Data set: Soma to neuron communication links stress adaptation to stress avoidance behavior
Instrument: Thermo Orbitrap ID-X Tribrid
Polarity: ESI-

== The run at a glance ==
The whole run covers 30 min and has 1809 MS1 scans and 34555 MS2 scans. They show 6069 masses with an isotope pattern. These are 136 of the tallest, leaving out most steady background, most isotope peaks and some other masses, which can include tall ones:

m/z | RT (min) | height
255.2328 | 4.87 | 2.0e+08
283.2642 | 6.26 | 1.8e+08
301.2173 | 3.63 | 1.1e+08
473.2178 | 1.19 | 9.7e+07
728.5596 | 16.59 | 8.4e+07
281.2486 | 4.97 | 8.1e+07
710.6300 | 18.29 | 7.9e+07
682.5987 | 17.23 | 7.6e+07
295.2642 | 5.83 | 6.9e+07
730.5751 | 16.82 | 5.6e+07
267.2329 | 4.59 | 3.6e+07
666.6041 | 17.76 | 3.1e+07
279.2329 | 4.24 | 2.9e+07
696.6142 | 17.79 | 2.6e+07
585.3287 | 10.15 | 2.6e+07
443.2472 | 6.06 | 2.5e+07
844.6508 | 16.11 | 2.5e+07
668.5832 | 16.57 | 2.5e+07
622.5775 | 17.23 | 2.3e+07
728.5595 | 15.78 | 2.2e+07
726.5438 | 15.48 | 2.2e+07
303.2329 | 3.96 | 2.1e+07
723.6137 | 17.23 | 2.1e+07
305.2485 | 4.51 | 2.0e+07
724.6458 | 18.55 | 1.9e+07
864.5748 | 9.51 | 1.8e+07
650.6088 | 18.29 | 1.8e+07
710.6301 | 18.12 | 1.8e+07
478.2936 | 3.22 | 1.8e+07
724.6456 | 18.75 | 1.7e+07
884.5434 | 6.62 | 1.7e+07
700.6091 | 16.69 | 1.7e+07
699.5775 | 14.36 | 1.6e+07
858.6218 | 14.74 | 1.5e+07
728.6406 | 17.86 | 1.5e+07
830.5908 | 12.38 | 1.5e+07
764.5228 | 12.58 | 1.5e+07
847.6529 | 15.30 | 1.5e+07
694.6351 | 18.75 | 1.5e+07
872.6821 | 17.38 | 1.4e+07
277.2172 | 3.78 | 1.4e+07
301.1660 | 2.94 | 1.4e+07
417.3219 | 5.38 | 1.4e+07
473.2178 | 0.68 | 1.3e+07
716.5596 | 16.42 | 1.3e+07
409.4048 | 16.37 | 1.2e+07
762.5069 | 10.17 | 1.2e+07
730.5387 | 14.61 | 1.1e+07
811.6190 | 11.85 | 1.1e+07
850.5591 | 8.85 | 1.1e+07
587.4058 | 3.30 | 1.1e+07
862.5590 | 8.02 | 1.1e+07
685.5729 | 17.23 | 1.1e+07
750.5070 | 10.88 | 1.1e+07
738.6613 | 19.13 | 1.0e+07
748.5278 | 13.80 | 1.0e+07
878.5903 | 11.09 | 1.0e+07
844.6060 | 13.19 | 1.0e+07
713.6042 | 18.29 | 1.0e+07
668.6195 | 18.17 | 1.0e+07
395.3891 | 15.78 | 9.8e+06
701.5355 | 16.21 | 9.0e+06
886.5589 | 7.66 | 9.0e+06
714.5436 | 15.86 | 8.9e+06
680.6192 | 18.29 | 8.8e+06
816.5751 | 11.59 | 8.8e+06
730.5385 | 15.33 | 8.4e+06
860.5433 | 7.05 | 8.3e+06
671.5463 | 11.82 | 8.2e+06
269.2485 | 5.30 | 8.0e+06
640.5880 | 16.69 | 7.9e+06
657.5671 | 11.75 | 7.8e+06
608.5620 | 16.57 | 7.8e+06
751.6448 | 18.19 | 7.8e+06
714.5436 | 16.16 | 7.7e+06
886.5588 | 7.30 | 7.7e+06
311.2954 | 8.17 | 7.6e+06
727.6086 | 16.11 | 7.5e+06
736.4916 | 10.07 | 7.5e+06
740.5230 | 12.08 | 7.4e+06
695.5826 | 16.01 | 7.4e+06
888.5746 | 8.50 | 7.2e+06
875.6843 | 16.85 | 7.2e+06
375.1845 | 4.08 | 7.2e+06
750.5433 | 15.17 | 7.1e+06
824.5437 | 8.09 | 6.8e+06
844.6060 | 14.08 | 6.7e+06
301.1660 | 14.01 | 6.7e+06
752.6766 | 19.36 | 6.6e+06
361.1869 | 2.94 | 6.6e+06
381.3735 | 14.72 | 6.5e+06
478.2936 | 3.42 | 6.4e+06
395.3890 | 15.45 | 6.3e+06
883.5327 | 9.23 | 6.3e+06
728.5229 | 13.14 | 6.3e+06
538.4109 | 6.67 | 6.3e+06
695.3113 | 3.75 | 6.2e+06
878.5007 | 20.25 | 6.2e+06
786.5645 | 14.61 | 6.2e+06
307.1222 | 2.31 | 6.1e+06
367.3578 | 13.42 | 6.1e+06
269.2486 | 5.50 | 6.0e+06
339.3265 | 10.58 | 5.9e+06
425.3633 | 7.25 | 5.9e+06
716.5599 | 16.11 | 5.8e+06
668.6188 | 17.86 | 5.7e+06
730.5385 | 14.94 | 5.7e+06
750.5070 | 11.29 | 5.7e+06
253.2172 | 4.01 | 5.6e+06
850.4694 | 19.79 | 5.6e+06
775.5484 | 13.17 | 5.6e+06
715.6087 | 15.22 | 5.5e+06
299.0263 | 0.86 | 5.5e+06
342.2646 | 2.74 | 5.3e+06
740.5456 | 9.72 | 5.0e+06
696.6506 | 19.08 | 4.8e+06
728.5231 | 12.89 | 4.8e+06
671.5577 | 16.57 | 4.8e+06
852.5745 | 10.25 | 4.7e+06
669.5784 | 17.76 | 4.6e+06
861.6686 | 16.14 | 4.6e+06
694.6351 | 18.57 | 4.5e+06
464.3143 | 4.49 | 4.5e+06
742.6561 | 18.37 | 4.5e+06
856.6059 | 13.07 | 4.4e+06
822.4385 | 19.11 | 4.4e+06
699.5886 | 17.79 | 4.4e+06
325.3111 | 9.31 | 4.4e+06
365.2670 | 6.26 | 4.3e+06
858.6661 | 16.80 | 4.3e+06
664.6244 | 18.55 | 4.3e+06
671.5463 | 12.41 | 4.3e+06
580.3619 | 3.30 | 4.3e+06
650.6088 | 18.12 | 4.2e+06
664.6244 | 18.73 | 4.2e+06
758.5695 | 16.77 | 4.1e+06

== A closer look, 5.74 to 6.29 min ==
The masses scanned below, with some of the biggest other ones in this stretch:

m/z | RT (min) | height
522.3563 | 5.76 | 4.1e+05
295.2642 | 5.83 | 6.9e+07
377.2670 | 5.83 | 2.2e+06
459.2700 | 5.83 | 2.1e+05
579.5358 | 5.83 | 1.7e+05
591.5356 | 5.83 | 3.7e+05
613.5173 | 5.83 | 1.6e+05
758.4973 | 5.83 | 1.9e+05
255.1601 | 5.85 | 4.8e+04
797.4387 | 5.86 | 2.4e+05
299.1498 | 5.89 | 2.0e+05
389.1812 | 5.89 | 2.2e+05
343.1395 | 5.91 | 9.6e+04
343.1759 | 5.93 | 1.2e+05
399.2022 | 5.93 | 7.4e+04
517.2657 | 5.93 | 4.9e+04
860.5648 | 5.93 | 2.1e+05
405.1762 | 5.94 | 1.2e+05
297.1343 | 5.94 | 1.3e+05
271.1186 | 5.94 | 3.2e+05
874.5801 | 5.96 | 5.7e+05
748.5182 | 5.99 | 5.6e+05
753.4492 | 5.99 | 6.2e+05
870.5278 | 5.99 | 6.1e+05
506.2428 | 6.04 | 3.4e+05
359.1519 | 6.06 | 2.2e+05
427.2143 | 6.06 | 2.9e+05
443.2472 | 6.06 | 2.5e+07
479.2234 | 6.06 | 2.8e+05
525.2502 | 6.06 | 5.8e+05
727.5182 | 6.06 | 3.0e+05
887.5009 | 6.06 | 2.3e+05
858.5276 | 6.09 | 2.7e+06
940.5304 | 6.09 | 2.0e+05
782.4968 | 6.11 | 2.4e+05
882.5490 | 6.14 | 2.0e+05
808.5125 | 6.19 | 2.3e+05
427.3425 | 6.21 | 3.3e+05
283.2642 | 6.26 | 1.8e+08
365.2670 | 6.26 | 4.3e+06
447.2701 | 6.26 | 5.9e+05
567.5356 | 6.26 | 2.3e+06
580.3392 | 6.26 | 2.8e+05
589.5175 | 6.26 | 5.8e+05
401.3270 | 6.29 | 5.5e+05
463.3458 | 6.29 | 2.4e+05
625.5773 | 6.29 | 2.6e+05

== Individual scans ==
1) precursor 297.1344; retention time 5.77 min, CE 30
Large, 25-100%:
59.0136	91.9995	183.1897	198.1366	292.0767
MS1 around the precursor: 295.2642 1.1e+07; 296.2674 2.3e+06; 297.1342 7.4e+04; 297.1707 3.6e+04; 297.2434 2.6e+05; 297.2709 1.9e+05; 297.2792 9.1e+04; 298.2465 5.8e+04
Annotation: Composition C15H21O6-; not identified further. A better scan would help confirm this. The spectrum may be mixed.

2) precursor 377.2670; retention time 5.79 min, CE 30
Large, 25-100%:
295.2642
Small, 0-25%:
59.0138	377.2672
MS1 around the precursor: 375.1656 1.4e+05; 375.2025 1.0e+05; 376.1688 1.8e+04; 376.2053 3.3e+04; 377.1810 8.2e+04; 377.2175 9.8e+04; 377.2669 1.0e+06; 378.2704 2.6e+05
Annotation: Composition C21H38NaO4-; not identified further. Another ion of the same compound would help confirm this.
Fragment ions: 377.2672 C21H38NaO4- (precursor); 295.2642 C19H35O2-; 59.0138 C2H3O2-

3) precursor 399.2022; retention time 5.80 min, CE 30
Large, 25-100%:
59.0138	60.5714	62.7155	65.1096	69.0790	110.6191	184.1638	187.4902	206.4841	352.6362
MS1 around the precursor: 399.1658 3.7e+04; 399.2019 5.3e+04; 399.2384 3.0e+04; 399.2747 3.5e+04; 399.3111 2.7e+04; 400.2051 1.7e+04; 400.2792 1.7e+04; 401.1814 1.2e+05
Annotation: Ion formula probably C20H31O8-. Some main peaks are unassigned, so the spectrum may be mixed. The spectrum may be mixed.

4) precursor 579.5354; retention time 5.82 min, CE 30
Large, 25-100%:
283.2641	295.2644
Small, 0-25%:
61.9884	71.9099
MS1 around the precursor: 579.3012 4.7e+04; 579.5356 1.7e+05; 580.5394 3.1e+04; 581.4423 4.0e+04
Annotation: Composition C37H71O4-; not identified further.
Fragment ions: 295.2644 C19H35O2-; 283.2641 C18H35O2-

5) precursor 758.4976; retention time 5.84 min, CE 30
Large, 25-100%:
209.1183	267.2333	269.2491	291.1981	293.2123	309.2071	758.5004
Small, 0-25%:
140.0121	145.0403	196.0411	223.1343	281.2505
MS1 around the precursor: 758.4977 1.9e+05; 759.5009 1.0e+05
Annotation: Level 3: related to PE 36:3;O2, with -CH2 (-14.0157 Da). That gives C40H74NO10P ([M-H]-). The link is tentative.
Fragment ions: 758.5004 C40H73NO10P- (precursor); 309.2071 C18H29O4-; 293.2123 C18H29O3-; 269.2491 C17H33O2-; 267.2333 C17H31O2-; 223.1343 C13H19O3-; 209.1183 C12H17O3-; 140.0121 C2H7NO4P-

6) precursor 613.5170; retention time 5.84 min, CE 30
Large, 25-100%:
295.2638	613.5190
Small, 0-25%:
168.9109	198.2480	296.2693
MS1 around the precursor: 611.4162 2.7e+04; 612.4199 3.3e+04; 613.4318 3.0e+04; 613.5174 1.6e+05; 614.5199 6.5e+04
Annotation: Composition C38H70NaO4-; not identified further. Another ion of the same compound would help confirm this.
Fragment ions: 613.5190 C38H70NaO4- (precursor); 295.2638 C19H35O2-

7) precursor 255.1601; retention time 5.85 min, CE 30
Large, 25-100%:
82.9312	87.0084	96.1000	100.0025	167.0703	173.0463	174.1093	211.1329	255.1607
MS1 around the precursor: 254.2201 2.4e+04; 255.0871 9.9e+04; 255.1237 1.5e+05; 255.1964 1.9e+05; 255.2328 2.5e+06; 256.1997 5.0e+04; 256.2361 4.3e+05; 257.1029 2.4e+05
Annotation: Composition C14H23O4-; not identified further. Another ion of the same compound would help confirm this. The spectrum may be mixed.

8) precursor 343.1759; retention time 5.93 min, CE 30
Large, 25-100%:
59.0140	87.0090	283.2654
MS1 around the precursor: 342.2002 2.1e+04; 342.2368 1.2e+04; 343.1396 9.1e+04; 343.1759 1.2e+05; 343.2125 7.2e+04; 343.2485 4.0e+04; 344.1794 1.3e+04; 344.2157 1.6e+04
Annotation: Composition C17H27O7-; not identified further. A better scan would help confirm this. The spectrum may be mixed.
Fragment ions: 87.0090 C3H3O3-; 59.0140 C2H3O2-

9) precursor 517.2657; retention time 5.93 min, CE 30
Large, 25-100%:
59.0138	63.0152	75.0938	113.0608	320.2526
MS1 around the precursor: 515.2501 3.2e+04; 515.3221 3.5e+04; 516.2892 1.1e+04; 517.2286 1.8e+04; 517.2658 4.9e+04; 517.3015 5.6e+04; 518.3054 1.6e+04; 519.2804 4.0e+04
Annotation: Ion formula probably C25H41O11-. A better scan would help confirm this. The spectrum may be mixed.
Fragment ions: 113.0608 C6H9O2-; 59.0138 C2H3O2-

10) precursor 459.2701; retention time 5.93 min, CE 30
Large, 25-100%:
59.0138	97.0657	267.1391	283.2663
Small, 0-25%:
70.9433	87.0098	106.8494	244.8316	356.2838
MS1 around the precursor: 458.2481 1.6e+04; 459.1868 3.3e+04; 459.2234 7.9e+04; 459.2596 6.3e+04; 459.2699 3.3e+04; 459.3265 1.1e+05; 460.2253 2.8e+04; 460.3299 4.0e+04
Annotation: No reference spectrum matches. No formula scored well. The spectrum may be mixed.

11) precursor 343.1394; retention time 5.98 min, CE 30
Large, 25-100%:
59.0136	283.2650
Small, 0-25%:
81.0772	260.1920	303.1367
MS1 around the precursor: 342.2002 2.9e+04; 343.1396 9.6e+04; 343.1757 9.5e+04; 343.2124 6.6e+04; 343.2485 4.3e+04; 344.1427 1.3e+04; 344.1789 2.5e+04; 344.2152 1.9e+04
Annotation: Ion formula probably C16H23O8-. The spectrum may be mixed.

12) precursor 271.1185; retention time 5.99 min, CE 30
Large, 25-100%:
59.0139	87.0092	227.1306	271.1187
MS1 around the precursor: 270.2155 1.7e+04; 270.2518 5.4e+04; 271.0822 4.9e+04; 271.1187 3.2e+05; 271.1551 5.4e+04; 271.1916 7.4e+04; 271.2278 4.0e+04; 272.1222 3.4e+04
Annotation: Composition C13H19O6-; not identified further. A better scan would help confirm this.
Fragment ions: 271.1187 C13H19O6- (precursor); 87.0092 C3H3O3-; 59.0139 C2H3O2-

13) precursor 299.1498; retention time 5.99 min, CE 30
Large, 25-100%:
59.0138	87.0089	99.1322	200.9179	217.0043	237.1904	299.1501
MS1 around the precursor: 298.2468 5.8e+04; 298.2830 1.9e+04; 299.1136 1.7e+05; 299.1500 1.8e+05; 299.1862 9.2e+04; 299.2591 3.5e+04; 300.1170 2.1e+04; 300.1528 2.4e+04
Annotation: Ion formula probably C15H23O6-. A better scan would help confirm this. The spectrum may be mixed.

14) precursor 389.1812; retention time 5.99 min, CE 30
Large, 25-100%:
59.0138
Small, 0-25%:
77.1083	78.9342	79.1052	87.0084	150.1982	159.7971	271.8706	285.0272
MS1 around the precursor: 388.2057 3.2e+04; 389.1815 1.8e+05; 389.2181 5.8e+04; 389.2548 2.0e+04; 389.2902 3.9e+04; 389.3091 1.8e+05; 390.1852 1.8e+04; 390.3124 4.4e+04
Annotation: Composition C18H29O9-; not identified further. A better scan would help confirm this. The spectrum may be mixed.
Fragment ions: 87.0084 C3H3O3-; 59.0138 C2H3O2-

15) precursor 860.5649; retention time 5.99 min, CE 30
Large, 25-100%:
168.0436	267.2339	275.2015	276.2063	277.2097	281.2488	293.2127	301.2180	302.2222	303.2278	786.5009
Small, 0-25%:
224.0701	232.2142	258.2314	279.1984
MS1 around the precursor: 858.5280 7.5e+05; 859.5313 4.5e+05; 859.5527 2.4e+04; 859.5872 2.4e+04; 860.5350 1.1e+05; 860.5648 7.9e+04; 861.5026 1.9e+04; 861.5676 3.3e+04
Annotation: Ion formula probably C45H83NO12P-. A better scan would help confirm this. The spectrum may be mixed.
Fragment ions: 301.2180 C20H29O2-; 293.2127 C18H29O3-; 281.2488 C18H33O2-; 279.1984 C20H25N-•; 275.2015 C18H27O2-; 224.0701 C7H15NO5P-; 168.0436 C4H11NO4P-

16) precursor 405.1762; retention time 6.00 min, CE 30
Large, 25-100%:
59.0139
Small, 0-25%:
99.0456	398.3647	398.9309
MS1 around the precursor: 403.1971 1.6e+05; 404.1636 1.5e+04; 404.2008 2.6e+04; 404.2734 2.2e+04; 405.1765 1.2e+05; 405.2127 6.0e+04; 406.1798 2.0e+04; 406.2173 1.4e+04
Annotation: Composition C18H29O10-; not identified further.
Fragment ions: 99.0456 C5H7O2-; 59.0139 C2H3O2-

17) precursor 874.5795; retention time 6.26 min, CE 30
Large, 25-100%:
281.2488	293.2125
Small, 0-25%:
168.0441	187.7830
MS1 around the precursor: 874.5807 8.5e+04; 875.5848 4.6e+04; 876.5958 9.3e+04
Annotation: Likely the lipid PC 36:3;O2 (C44H82NO10P, [M+CH3COO]-).
Fragment ions: 293.2125 C18H29O3-; 281.2488 C18H33O2-

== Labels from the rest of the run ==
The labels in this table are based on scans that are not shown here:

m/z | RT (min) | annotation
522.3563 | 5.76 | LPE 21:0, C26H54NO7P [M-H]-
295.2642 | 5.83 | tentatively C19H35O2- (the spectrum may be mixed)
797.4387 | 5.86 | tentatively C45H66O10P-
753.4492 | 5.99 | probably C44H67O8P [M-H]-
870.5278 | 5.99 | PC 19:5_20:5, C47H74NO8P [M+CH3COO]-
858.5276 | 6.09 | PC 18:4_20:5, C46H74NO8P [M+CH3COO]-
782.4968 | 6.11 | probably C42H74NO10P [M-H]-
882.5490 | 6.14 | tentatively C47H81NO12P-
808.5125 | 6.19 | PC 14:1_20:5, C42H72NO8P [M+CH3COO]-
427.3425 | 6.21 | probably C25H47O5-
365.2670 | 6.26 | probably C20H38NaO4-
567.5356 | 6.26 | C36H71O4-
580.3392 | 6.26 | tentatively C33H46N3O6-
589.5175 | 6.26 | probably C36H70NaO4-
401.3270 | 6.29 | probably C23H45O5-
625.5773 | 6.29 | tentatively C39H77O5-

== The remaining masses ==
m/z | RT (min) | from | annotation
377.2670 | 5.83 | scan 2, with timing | probably [M-H+CH3COONa]- of the molecule that gives 295.2642 (tentatively C19H36O2)
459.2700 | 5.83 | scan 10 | unlabelled
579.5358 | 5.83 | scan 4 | C37H71O4-
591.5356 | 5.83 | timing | probably [2M-H]- of the molecule that gives 295.2642 (tentatively C19H36O2)
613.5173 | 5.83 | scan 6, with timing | probably [2M+Na-2H]- of the molecule that gives 295.2642 (tentatively C19H36O2)
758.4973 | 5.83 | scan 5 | probably C40H74NO10P [M-H]-
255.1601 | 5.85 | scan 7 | probably C14H23O4- (the spectrum may be mixed)
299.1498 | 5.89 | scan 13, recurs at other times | tentatively C15H23O6- (the spectrum may be mixed) (perhaps background, or a peak's tail)
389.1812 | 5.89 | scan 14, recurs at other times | probably C18H29O9- (the spectrum may be mixed) (perhaps background, or a peak's tail)
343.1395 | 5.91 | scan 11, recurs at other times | tentatively C16H23O8- (the spectrum may be mixed) (perhaps background, or a peak's tail)
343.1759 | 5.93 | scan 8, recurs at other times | probably C17H27O7- (the spectrum may be mixed) (perhaps background, or a peak's tail)
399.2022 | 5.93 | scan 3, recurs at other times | tentatively C20H31O8- (the spectrum may be mixed) (perhaps background, or a peak's tail)
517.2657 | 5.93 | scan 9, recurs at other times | tentatively C25H41O11- (the spectrum may be mixed) (perhaps background, or a peak's tail)
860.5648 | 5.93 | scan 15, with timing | probably [M+HCOO]- of the molecule that gives 874.5801 (likely PC 36:3;O2)
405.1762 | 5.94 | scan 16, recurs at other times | C18H29O10- (perhaps background, or a peak's tail)
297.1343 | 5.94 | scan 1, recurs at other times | probably C15H21O6- (the spectrum may be mixed) (perhaps background, or a peak's tail)
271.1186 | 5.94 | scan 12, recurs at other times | probably C13H19O6- (perhaps background, or a peak's tail)
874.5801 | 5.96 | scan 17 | likely PC 36:3;O2, C44H82NO10P [M+CH3COO]-
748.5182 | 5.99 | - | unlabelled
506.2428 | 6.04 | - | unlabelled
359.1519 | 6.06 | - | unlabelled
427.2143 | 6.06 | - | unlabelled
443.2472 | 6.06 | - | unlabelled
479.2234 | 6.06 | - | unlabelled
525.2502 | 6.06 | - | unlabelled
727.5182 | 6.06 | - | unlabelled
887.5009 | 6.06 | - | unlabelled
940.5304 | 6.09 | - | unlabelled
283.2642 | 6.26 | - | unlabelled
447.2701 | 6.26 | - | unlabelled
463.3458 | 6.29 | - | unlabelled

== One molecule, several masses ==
- At 5.83 min, 4 masses probably come from one molecule, C19H36O2: 295.2642 [M-H]-, 377.2670 [M-H+CH3COONa]-, 591.5356 [2M-H]- and 613.5173 [2M+Na-2H]-.
- At 5.96 min, 2 masses probably come from one molecule, likely PC 36:3;O2 (C44H82NO10P): 874.5801 [M+CH3COO]- and 860.5648 [M+HCOO]-.